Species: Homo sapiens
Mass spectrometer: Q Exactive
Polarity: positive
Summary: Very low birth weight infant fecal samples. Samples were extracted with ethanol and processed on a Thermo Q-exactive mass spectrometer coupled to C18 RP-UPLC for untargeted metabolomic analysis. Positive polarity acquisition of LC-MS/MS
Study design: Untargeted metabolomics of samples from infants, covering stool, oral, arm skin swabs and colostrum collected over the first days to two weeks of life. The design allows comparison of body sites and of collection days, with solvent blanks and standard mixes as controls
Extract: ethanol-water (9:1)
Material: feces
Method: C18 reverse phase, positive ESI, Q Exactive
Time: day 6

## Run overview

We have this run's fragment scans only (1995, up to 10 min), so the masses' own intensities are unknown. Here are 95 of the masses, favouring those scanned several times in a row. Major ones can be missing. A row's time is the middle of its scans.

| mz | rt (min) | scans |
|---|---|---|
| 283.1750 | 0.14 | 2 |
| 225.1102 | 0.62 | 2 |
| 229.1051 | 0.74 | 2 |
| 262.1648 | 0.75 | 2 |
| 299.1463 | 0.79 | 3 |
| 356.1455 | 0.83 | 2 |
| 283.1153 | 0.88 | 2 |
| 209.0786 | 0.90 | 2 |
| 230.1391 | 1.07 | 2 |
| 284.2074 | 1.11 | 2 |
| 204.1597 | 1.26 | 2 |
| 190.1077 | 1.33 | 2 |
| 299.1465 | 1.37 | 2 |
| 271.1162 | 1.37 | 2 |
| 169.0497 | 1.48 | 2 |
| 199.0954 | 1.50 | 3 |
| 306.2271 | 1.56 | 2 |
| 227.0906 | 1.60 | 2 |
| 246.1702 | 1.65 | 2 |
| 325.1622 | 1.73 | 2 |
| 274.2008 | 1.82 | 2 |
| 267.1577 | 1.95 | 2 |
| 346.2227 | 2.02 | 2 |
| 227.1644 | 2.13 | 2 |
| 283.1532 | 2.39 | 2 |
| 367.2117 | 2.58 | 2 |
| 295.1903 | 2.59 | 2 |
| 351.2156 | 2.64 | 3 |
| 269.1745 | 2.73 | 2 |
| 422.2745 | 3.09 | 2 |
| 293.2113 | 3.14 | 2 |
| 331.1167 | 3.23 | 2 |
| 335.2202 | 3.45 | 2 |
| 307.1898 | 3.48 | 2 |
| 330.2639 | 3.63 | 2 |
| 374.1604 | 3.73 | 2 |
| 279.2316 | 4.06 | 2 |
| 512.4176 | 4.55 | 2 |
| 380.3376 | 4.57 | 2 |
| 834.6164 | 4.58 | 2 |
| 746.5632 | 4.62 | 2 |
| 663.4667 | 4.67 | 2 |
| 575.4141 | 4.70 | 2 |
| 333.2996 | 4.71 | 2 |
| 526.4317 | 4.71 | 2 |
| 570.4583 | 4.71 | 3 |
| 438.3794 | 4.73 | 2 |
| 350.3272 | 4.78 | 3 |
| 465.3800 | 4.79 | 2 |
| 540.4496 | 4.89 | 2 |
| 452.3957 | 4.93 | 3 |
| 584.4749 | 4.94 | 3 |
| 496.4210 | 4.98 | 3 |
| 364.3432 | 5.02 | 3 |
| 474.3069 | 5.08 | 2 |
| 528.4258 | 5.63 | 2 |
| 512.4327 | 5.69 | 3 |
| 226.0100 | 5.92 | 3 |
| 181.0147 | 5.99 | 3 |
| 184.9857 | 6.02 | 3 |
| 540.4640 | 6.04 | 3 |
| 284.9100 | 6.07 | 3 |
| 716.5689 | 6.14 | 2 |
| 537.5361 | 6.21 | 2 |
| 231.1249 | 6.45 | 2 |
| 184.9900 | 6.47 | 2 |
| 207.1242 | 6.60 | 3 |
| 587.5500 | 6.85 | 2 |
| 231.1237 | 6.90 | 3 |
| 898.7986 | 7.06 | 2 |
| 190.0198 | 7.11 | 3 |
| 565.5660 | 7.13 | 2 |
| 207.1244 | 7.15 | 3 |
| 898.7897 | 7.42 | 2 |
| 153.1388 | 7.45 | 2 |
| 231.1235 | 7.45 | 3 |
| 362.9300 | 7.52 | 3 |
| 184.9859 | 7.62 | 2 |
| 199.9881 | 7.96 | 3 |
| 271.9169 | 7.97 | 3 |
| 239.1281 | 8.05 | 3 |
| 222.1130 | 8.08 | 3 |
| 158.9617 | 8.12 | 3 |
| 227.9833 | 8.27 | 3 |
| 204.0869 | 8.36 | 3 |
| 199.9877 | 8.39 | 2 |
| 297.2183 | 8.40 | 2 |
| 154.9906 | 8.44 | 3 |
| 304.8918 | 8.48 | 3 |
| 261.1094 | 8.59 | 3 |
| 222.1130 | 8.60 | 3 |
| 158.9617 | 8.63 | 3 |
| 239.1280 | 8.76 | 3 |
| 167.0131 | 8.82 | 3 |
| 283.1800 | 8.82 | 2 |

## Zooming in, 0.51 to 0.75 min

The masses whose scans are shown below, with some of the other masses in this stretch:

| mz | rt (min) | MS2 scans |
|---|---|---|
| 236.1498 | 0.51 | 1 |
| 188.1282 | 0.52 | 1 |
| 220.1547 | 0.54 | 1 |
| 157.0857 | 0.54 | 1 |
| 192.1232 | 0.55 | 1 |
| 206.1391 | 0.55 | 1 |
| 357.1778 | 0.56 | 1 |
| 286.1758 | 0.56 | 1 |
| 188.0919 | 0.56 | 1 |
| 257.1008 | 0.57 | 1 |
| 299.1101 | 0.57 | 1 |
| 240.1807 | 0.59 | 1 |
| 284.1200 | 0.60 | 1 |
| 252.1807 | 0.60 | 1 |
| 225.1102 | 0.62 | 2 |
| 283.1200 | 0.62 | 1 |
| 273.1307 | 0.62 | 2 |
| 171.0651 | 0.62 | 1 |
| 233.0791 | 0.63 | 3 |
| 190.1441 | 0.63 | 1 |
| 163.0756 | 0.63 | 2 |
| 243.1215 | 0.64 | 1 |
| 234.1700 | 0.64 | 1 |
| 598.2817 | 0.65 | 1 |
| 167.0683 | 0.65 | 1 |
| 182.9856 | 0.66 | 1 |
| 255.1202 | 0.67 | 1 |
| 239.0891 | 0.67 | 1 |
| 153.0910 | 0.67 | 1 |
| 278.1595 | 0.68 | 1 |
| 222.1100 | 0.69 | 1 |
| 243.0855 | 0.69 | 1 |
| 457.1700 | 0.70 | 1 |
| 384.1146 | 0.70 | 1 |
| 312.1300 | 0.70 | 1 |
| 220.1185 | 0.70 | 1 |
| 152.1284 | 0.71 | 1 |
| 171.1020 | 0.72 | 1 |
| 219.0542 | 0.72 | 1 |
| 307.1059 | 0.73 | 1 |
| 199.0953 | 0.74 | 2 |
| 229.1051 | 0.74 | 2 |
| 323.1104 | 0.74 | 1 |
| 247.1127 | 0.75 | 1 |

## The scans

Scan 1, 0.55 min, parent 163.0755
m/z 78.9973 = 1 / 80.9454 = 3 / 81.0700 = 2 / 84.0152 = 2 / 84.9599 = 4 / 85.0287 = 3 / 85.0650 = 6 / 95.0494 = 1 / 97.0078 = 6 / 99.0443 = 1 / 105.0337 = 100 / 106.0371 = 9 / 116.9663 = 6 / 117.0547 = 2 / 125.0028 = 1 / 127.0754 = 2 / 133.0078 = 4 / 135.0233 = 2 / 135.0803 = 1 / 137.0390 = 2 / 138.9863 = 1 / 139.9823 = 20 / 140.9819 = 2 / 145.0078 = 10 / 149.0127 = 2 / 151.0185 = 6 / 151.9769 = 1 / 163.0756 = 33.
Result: Ion formula C10H11O2+; adduct and structure open. Confidence 1.00.
Assigned peaks: m/z 105.0337 C7H5O+ (loss of C3H6O) | m/z 163.0756 C10H11O2+ precursor

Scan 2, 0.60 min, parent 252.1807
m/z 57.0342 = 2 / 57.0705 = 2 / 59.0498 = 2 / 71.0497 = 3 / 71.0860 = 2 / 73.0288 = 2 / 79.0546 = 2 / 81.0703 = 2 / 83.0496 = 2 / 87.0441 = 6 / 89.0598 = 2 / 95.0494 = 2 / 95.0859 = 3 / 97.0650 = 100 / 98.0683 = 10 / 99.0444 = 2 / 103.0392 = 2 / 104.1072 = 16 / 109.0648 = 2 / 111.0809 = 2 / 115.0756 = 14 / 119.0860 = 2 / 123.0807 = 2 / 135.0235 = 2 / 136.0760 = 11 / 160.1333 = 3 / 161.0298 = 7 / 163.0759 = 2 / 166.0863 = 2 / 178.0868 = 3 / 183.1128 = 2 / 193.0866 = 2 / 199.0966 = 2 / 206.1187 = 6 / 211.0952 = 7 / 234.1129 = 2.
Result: Likely formula C11H22O5 ([M+NH4]+, ion C11H26NO5+). Confidence 0.92.
Assigned peaks: m/z 87.0441 C4H7O2+ | m/z 97.0650 C6H9O+ | m/z 115.0756 C6H11O2+

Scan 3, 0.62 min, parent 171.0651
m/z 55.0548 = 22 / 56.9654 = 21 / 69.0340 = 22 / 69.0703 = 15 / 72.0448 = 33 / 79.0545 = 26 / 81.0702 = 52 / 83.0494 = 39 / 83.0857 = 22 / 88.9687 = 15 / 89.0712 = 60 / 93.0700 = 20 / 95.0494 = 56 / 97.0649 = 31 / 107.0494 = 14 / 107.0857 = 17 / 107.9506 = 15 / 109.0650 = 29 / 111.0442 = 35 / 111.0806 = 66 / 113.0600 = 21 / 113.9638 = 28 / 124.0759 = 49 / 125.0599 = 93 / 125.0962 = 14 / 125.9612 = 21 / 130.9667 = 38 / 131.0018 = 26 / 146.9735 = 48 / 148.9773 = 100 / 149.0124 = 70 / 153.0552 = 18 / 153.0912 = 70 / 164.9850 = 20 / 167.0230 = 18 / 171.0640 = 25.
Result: Likely formula C8H10O4 ([M+H]+, ion C8H11O4+).

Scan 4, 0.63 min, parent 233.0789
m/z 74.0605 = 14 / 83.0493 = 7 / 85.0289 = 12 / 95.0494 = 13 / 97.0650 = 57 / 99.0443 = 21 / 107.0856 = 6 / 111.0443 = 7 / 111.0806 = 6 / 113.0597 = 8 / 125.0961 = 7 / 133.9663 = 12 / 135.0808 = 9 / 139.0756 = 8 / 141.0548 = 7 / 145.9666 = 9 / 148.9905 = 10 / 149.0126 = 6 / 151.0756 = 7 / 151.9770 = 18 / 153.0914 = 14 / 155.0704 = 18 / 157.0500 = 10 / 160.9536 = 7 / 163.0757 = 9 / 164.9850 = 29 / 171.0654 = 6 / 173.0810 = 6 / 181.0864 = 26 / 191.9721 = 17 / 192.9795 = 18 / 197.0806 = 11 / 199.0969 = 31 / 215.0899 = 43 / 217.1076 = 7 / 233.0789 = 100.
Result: Tentative composition C11H14NaO4+. The call may need more than this one scan. Confidence 0.74.
Assigned peaks: m/z 83.0493 C5H7O+ | m/z 85.0289 C4H5O2+ | m/z 95.0494 C6H7O+ | m/z 97.0650 C6H9O+ | m/z 99.0443 C5H7O2+ | m/z 107.0856 C8H11+ | m/z 111.0443 C6H7O2+ | m/z 111.0806 C7H11O+ | m/z 113.0597 C6H9O2+ | m/z 125.0961 C8H13O+ | m/z 135.0808 C9H11O+ (loss of C2H3NaO3) | m/z 139.0756 C8H11O2+ (loss of C3H3NaO2) | m/z 141.0548 C7H9O3+ (loss of C4H5NaO) | m/z 151.0756 C9H11O2+ (loss of C2H3NaO2) | m/z 153.0914 C9H13O2+ (loss of C2HNaO2) | m/z 155.0704 C8H11O3+ (loss of C3H3NaO) | m/z 157.0500 C7H9O4+ (loss of C4H5Na) | m/z 163.0757 C10H11O2+ (loss of CH3NaO2) | m/z 171.0654 C8H11O4+ (loss of C3H3Na) | m/z 173.0810 C8H13O4+ (loss of C3HNa) | m/z 181.0864 C10H13O3+ (loss of CHNaO) | m/z 197.0806 C10H13O4+ (loss of CHNa) | m/z 233.0789 C11H14NaO4+ precursor

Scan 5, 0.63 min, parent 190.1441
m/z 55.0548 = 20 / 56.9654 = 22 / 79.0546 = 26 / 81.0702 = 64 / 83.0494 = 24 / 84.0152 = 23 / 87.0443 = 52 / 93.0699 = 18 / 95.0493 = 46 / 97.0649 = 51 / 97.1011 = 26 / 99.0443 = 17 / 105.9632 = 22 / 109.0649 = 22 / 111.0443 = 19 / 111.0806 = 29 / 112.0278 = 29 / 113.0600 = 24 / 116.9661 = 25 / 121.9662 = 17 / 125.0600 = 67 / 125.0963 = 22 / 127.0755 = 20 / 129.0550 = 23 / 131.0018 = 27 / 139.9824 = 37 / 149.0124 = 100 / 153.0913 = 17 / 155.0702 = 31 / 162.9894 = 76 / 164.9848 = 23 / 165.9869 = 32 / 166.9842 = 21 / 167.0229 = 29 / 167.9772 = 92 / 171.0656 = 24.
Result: Tentative composition C9H20NO3+. Some main peaks are unassigned, so the spectrum may be mixed.

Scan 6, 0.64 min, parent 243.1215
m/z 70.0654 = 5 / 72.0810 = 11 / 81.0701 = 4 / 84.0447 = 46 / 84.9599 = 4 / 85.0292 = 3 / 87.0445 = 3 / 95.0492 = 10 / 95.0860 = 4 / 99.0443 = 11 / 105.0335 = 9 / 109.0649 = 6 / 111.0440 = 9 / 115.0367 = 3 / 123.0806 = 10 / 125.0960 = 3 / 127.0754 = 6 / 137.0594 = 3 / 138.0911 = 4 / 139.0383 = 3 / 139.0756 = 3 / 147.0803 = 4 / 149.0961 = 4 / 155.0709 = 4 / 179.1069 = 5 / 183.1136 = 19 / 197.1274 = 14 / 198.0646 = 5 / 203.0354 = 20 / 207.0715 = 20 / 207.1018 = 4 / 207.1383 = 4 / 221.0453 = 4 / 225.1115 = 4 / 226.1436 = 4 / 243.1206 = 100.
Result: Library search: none. No confident formula. Precursor loses C2H7N to 198.0646. By mass alone: 155.0709 C8H11O3+, 123.0806 C8H11O+, 109.0649 C7H9O+, 99.0443 C5H7O2+, 95.0860 C7H11+, 95.0492 C6H7O+, 87.0445 C4H7O2+, 85.0292 C4H5O2+, 84.0447 C4H6NO+, 81.0701 C6H9+, 72.0810 C4H10N+, 70.0654 C4H8N+.

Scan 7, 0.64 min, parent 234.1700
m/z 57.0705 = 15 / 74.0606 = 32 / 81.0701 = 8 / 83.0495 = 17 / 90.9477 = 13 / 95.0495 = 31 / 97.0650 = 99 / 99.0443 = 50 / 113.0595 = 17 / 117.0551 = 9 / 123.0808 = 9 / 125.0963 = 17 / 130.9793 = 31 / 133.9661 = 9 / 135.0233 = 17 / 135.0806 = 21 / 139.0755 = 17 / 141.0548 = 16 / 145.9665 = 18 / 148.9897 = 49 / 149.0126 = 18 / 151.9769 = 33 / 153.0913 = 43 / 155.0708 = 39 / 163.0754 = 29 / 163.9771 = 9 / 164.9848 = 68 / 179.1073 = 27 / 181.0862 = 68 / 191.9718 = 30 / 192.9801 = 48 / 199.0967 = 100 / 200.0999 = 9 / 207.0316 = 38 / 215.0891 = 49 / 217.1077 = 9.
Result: Tentative composition C11H24NO4+. Some main peaks are unassigned, so the spectrum may be mixed.

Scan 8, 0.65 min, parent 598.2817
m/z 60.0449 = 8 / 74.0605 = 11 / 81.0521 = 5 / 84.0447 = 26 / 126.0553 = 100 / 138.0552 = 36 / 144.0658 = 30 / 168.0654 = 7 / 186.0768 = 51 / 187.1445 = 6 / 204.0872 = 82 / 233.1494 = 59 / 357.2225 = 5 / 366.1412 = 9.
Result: Likely formula C24H43N3O14 ([M+H]+, ion C24H44N3O14+). Confidence 1.00. Class: Organooxygen compounds.
Structure candidates for C24H43N3O14 [M+H]+, most likely first: 8% CCC(C)C(NC(=O)C(N)C(C)OC1OC(CO)C(O)C(OC2OC(CO)C(O)C(O)C2O)C1NC(C)=O)C(=O)O (in silico) | 4% CC(=O)NC1C(OC(C)C(N)C(=O)NC(CC(C)C)C(=O)O)OC(CO)C(O)C1OC1OC(CO)C(O)C(O)C1O (in silico) | 88% none of these
Assigned peaks: m/z 60.0449 C2H6NO+ | m/z 74.0605 C3H8NO+ | m/z 84.0447 C4H6NO+ | m/z 126.0553 C6H8NO2+ | m/z 138.0552 C7H8NO2+ | m/z 144.0658 C6H10NO3+ | m/z 168.0654 C8H10NO3+ | m/z 186.0768 C8H12NO4+ | m/z 187.1445 C9H19N2O2+ | m/z 204.0872 C8H14NO5+ | m/z 233.1494 C10H21N2O4+ | m/z 357.2225 C14H33N2O8+ | m/z 366.1412 C14H24NO10+

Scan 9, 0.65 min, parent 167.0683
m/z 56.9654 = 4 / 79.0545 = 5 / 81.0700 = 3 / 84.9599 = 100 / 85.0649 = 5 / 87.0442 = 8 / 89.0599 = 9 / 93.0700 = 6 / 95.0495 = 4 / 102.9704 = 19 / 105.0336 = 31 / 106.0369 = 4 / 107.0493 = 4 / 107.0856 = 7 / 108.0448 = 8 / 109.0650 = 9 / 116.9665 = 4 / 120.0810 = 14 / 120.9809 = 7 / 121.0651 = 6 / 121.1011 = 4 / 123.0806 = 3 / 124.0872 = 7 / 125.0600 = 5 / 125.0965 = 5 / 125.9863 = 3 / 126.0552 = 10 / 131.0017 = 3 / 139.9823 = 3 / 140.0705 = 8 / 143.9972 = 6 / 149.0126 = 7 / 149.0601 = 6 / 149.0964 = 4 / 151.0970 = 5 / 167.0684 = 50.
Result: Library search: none. No confident formula. By mass alone: 126.0552 C6H8NO2+, 125.0600 C7H9O2+, 108.0448 C6H6NO+, 89.0599 C4H9O2+, 87.0442 C4H7O2+.

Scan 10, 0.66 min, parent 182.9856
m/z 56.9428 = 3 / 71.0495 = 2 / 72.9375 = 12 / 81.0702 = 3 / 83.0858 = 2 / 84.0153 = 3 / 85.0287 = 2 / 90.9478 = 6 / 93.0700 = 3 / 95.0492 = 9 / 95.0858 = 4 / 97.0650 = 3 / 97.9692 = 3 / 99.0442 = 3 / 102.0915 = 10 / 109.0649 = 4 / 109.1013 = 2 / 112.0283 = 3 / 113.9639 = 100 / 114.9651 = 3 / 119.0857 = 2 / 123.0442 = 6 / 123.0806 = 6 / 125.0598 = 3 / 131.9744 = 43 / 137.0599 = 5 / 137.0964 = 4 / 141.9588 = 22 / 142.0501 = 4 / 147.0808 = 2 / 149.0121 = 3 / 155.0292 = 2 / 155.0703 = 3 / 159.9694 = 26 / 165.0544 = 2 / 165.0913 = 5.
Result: Likely iron adduct ion: FeC5H7N2O2+. This scan alone may not settle the call. Confidence 0.92.

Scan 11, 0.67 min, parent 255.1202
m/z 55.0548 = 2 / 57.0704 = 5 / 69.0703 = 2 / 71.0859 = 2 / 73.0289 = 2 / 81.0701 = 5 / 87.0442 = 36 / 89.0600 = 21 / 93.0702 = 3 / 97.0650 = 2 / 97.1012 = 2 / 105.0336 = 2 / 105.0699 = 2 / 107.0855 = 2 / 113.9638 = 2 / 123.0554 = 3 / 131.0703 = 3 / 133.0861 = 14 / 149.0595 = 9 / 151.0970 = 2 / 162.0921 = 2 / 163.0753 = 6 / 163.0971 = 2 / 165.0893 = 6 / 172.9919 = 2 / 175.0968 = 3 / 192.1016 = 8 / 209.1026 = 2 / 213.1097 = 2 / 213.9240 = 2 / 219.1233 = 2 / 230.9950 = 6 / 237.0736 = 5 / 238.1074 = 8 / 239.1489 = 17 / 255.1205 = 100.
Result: Likely formula C11H20O5 ([M+Na]+, ion C11H20NaO5+). This scan alone may not settle the call. Confidence 0.77.
Assigned peaks: m/z 55.0548 C4H7+ | m/z 57.0704 C4H9+ | m/z 69.0703 C5H9+ | m/z 71.0859 C5H11+ | m/z 73.0289 C3H5O2+ | m/z 81.0701 C6H9+ | m/z 87.0442 C4H7O2+ | m/z 89.0600 C4H9O2+ | m/z 93.0702 C7H9+ | m/z 97.0650 C6H9O+ | m/z 97.1012 C7H13+ | m/z 105.0336 C7H5O+ | m/z 105.0699 C8H9+ | m/z 107.0855 C8H11+ | m/z 131.0703 C6H11O3+ | m/z 133.0861 C6H13O3+ | m/z 149.0595 C9H9O2+ | m/z 151.0970 C6H15O4+ | m/z 163.0753 C10H11O2+ | m/z 163.0971 C7H15O4+ (loss of C4H5NaO) | m/z 165.0893 C8H14NaO2+ (loss of C3H6O3) | m/z 175.0968 C8H15O4+ (loss of C3H5NaO) | m/z 213.1097 C9H18NaO4+ (loss of C2H2O) | m/z 219.1233 C10H19O5+ (loss of CHNa) | m/z 255.1205 C11H20NaO5+ precursor

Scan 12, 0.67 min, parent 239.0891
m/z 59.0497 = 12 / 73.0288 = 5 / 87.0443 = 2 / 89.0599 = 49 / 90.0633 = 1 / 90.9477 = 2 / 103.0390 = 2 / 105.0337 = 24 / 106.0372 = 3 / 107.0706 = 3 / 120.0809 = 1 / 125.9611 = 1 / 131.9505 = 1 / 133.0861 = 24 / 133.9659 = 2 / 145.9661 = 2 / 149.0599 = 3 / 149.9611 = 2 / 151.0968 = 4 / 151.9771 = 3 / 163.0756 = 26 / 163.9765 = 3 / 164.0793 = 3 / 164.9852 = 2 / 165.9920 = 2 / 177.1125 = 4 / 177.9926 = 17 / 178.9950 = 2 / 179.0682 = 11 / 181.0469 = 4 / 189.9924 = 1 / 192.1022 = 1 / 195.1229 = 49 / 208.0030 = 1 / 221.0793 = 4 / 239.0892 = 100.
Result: Tentative composition C10H16NaO5+. This scan alone may not settle the call. Confidence 0.70.
Assigned peaks: m/z 59.0497 C3H7O+ | m/z 73.0288 C3H5O2+ | m/z 87.0443 C4H7O2+ | m/z 89.0599 C4H9O2+ | m/z 105.0337 C7H5O+ | m/z 107.0706 C4H11O3+ | m/z 133.0861 C6H13O3+ | m/z 149.0599 C9H9O2+ | m/z 151.0968 C6H15O4+ (loss of C4HNaO) | m/z 163.0756 C10H11O2+ | m/z 179.0682 C8H12NaO3+ (loss of C2H4O2) | m/z 181.0469 C7H10NaO4+ (loss of C3H6O) | m/z 221.0793 C10H14NaO4+ (loss of H2O) | m/z 239.0892 C10H16NaO5+ precursor

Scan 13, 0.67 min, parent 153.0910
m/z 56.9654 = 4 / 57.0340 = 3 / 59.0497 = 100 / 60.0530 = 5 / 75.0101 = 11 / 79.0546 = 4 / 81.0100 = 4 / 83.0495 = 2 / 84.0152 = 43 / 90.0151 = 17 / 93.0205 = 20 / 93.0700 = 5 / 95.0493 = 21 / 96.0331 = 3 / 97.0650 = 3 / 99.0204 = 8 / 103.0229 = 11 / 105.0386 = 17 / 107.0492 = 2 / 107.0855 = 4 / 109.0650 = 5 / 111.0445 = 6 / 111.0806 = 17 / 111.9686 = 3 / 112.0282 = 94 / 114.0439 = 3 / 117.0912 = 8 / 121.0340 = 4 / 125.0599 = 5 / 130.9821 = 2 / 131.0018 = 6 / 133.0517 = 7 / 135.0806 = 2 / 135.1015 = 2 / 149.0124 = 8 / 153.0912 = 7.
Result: Ion formula C9H13O2+; adduct and structure open. This scan alone may not settle the call. Some main peaks are unassigned, so the spectrum may be mixed.

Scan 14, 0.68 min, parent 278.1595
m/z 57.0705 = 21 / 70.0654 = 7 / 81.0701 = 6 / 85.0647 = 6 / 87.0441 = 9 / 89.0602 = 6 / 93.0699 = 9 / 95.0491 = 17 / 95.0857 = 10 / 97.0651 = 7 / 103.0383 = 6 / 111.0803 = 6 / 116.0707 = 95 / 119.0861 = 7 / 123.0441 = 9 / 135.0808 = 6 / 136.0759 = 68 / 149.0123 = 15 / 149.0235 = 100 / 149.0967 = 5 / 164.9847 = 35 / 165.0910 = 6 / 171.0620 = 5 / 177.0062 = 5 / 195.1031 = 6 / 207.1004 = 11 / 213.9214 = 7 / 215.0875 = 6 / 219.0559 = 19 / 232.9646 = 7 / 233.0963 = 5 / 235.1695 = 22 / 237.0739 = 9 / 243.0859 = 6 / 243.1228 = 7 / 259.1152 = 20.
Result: Ion formula C12H24NO6+; adduct and structure open. This scan alone may not settle the call. Confidence 0.90.
Assigned peaks: m/z 57.0705 C4H9+ | m/z 81.0701 C6H9+ | m/z 85.0647 C5H9O+ | m/z 87.0441 C4H7O2+ | m/z 89.0602 C4H9O2+ | m/z 93.0699 C7H9+ | m/z 95.0491 C6H7O+ | m/z 95.0857 C7H11+ | m/z 97.0651 C6H9O+ | m/z 103.0383 C4H7O3+ | m/z 111.0803 C7H11O+ | m/z 119.0861 C9H11+ | m/z 123.0441 C7H7O2+ | m/z 135.0808 C9H11O+ | m/z 149.0235 C8H5O3+ | m/z 149.0967 C10H13O+ | m/z 165.0910 C10H13O2+ | m/z 243.1228 C12H19O5+ (loss of H2O + NH3)

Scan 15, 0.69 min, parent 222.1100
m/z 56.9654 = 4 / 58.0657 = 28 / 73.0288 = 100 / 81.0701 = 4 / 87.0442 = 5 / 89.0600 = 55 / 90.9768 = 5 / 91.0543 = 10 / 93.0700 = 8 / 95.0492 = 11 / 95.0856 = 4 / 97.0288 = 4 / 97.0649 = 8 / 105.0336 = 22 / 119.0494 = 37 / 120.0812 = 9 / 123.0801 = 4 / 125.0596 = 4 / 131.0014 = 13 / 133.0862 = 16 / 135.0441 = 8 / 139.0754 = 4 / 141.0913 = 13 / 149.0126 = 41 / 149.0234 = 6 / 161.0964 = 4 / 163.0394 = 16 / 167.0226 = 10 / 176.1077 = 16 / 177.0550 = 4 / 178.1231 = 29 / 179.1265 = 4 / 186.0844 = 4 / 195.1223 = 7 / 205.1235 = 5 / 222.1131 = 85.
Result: Likely formula C12H15NO3 ([M+H]+, ion C12H16NO3+). Confidence 0.83.
Assigned peaks: m/z 58.0657 C3H8N+ | m/z 73.0288 C3H5O2+ | m/z 81.0701 C6H9+ | m/z 87.0442 C4H7O2+ | m/z 91.0543 C7H7+ | m/z 93.0700 C7H9+ | m/z 95.0492 C6H7O+ | m/z 97.0649 C6H9O+ | m/z 105.0336 C7H5O+ | m/z 119.0494 C8H7O+ | m/z 120.0812 C8H10N+ | m/z 123.0801 C8H11O+ (loss of C4H5NO2) | m/z 125.0596 C7H9O2+ (loss of C5H7NO) | m/z 135.0441 C8H7O2+ (loss of C4H9NO) | m/z 141.0913 C8H13O2+ (loss of C4H3NO) | m/z 149.0234 C8H5O3+ (loss of C4H11N) | m/z 161.0964 C11H13O+ (loss of CH3NO2) | m/z 163.0394 C9H7O3+ (loss of C3H9N) | m/z 176.1077 C11H14NO+ (loss of CH2O2) | m/z 178.1231 C11H16NO+ (loss of CO2) | m/z 222.1131 C12H16NO3+ precursor

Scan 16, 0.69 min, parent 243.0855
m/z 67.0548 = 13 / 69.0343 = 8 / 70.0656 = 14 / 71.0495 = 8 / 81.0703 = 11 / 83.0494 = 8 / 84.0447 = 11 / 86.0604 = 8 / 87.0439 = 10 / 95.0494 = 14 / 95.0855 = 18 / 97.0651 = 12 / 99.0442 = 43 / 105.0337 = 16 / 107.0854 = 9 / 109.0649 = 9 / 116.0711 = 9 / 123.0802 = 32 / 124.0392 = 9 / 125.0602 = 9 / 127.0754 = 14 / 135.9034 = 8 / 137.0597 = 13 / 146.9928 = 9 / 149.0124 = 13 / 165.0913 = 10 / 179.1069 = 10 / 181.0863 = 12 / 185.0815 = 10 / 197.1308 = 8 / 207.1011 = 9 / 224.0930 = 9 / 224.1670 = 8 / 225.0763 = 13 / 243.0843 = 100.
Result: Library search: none. No confident formula. Precursor loses H2O to 225.0763. By mass alone: 127.0754 C7H11O2+, 125.0602 C7H9O2+, 109.0649 C7H9O+, 107.0854 C8H11+, 99.0442 C5H7O2+, 97.0651 C6H9O+, 95.0855 C7H11+, 95.0494 C6H7O+, 87.0439 C4H7O2+, 86.0604 C4H8NO+, 84.0447 C4H6NO+, 83.0494 C5H7O+, 81.0703 C6H9+, 71.0495 C4H7O+, 70.0656 C4H8N+, 69.0343 C4H5O+, 67.0548 C5H7+.

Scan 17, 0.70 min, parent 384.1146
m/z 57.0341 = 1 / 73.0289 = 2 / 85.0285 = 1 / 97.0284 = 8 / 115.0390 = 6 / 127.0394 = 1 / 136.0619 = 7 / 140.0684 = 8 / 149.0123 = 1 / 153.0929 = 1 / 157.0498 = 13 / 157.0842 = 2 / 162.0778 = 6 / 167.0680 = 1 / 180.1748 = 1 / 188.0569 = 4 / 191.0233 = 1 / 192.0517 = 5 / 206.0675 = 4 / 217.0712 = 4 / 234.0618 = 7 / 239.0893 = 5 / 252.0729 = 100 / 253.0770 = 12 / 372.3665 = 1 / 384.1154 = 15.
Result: [M+H]+ of C14H17N5O8. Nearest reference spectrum S-N6-succinyladenosine, O=C(O)CC(Nc1ncnc2c1ncn2C1OC(CO)C(O)C1O)C(=O)O; the fit is partial, so an isomer is as likely. (Nucleosides, nucleotides, and analogues / Purine nucleosides).
Assigned peaks: m/z 57.0341 C3H5O+ | m/z 73.0289 C3H5O2+ | m/z 85.0285 C4H5O2+ | m/z 115.0390 C5H7O3+ | m/z 136.0619 C5H6N5+ | m/z 162.0778 C7H8N5+ | m/z 188.0569 C8H6N5O+ | m/z 192.0517 C7H6N5O2+ | m/z 206.0675 C8H8N5O2+ | m/z 252.0729 C9H10N5O4+ | m/z 384.1154 C14H18N5O8+ precursor

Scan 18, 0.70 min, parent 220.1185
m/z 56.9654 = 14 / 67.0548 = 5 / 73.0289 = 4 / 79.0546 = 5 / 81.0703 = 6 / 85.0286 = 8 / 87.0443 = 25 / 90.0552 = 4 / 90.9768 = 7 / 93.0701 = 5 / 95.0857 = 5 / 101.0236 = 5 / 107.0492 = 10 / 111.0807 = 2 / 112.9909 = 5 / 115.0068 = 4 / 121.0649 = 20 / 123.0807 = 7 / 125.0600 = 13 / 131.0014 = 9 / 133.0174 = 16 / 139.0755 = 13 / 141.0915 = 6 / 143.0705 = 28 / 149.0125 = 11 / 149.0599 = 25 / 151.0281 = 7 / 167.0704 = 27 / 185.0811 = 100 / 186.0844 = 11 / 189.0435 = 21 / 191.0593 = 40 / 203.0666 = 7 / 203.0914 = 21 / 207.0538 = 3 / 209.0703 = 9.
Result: Likely formula C9H14O5 ([M+NH4]+, ion C9H18NO5+). Confidence 0.99.
Assigned peaks: m/z 67.0548 C5H7+ | m/z 73.0289 C3H5O2+ | m/z 79.0546 C6H7+ | m/z 81.0703 C6H9+ | m/z 85.0286 C4H5O2+ | m/z 87.0443 C4H7O2+ | m/z 93.0701 C7H9+ | m/z 95.0857 C7H11+ | m/z 101.0236 C4H5O3+ | m/z 107.0492 C7H7O+ | m/z 121.0649 C8H9O+ | m/z 123.0807 C8H11O+ | m/z 125.0600 C7H9O2+ | m/z 139.0755 C8H11O2+ | m/z 141.0915 C8H13O2+ (loss of CH5NO3) | m/z 143.0705 C7H11O3+ (loss of C2H7NO2) | m/z 149.0599 C9H9O2+ | m/z 167.0704 C9H11O3+ (loss of 2 H2O + NH3) | m/z 185.0811 C9H13O4+ (loss of H2O + NH3) | m/z 203.0914 C9H15O5+ (loss of NH3)

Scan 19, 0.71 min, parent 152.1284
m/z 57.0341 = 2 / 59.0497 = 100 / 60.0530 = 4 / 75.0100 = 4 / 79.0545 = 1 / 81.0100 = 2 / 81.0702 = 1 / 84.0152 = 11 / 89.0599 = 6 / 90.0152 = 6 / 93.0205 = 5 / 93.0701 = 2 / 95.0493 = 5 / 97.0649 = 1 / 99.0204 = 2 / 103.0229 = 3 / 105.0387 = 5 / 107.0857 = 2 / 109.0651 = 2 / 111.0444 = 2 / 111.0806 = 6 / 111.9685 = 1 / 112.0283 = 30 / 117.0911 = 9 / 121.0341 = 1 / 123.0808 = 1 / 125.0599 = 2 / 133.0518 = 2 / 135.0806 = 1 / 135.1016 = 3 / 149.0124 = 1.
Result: Likely formula C6H14O3 ([M+NH4]+, ion C6H18NO3+). Confidence 0.98. Class: Organooxygen compounds.
Assigned peaks: m/z 59.0497 C3H7O+ | m/z 89.0599 C4H9O2+ | m/z 117.0911 C6H13O2+ (loss of H2O + NH3)

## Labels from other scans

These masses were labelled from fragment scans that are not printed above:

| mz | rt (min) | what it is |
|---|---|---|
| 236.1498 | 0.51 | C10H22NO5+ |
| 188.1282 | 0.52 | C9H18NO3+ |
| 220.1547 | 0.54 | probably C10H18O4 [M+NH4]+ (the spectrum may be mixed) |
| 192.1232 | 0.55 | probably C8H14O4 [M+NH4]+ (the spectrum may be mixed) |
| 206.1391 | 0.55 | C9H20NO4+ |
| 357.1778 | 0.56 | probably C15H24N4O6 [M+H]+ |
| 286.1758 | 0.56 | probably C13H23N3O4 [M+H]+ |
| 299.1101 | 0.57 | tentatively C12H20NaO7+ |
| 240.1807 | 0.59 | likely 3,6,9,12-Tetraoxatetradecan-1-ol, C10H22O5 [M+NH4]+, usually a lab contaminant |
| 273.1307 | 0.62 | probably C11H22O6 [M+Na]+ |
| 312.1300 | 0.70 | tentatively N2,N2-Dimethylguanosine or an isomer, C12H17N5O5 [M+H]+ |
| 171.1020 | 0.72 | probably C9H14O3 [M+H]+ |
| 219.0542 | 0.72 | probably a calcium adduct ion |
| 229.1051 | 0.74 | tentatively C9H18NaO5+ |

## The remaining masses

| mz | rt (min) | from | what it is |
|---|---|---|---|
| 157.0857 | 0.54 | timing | probably [M+H-H2O]+ of the molecule that gives 192.1232 (C8H14O4) |
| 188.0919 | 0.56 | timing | probably [M+NH4]+ of the molecule that gives 171.0651 (C8H10O4) |
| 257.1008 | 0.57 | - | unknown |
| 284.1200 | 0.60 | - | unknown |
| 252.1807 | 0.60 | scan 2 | probably C11H22O5 [M+NH4]+ |
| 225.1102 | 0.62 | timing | probably [M+Na]+ of the molecule that gives 220.1547 (C10H18O4) |
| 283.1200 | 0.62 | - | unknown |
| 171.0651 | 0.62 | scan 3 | probably C8H10O4 [M+H]+ |
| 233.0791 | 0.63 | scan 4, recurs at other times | tentatively C11H14NaO4+ (perhaps background, or a peak's tail) |
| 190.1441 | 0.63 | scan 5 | tentatively C9H20NO3+ (the spectrum may be mixed) |
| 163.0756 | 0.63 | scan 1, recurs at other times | C10H11O2+ (perhaps background, or a peak's tail) |
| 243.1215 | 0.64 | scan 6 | unknown |
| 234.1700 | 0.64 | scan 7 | tentatively C11H24NO4+ (the spectrum may be mixed) |
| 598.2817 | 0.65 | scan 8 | probably C24H43N3O14 [M+H]+ |
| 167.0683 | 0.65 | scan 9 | unknown |
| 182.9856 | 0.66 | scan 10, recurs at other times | probably an iron adduct ion (perhaps background, or a peak's tail) |
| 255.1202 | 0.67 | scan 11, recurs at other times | probably C11H20O5 [M+Na]+ (perhaps background, or a peak's tail) |
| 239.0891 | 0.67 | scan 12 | tentatively C10H16NaO5+ |
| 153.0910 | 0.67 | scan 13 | probably C9H13O2+ (the spectrum may be mixed) |
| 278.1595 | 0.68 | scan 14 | probably C12H24NO6+ |
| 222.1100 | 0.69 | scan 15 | probably C12H15NO3 [M+H]+ |
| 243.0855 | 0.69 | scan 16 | unknown |
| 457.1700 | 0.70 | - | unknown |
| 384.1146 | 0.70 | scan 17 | tentatively S-N6-succinyladenosine or an isomer, C14H17N5O8 [M+H]+ |
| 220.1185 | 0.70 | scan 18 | probably C9H14O5 [M+NH4]+ |
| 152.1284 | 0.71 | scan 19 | probably C6H14O3 [M+NH4]+ |
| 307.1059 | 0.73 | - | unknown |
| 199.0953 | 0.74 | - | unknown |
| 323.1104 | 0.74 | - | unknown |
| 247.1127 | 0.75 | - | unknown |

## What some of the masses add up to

- At 0.54 min, 2 masses probably come from one molecule, C10H18O4: 220.1547 [M+NH4]+ and 225.1102 [M+Na]+.
- At 0.55 min, 2 masses probably come from one molecule, C8H14O4: 192.1232 [M+NH4]+ and 157.0857 [M+H-H2O]+.
- At 0.62 min, 2 masses probably come from one molecule, C8H10O4: 171.0651 [M+H]+ and 188.0919 [M+NH4]+.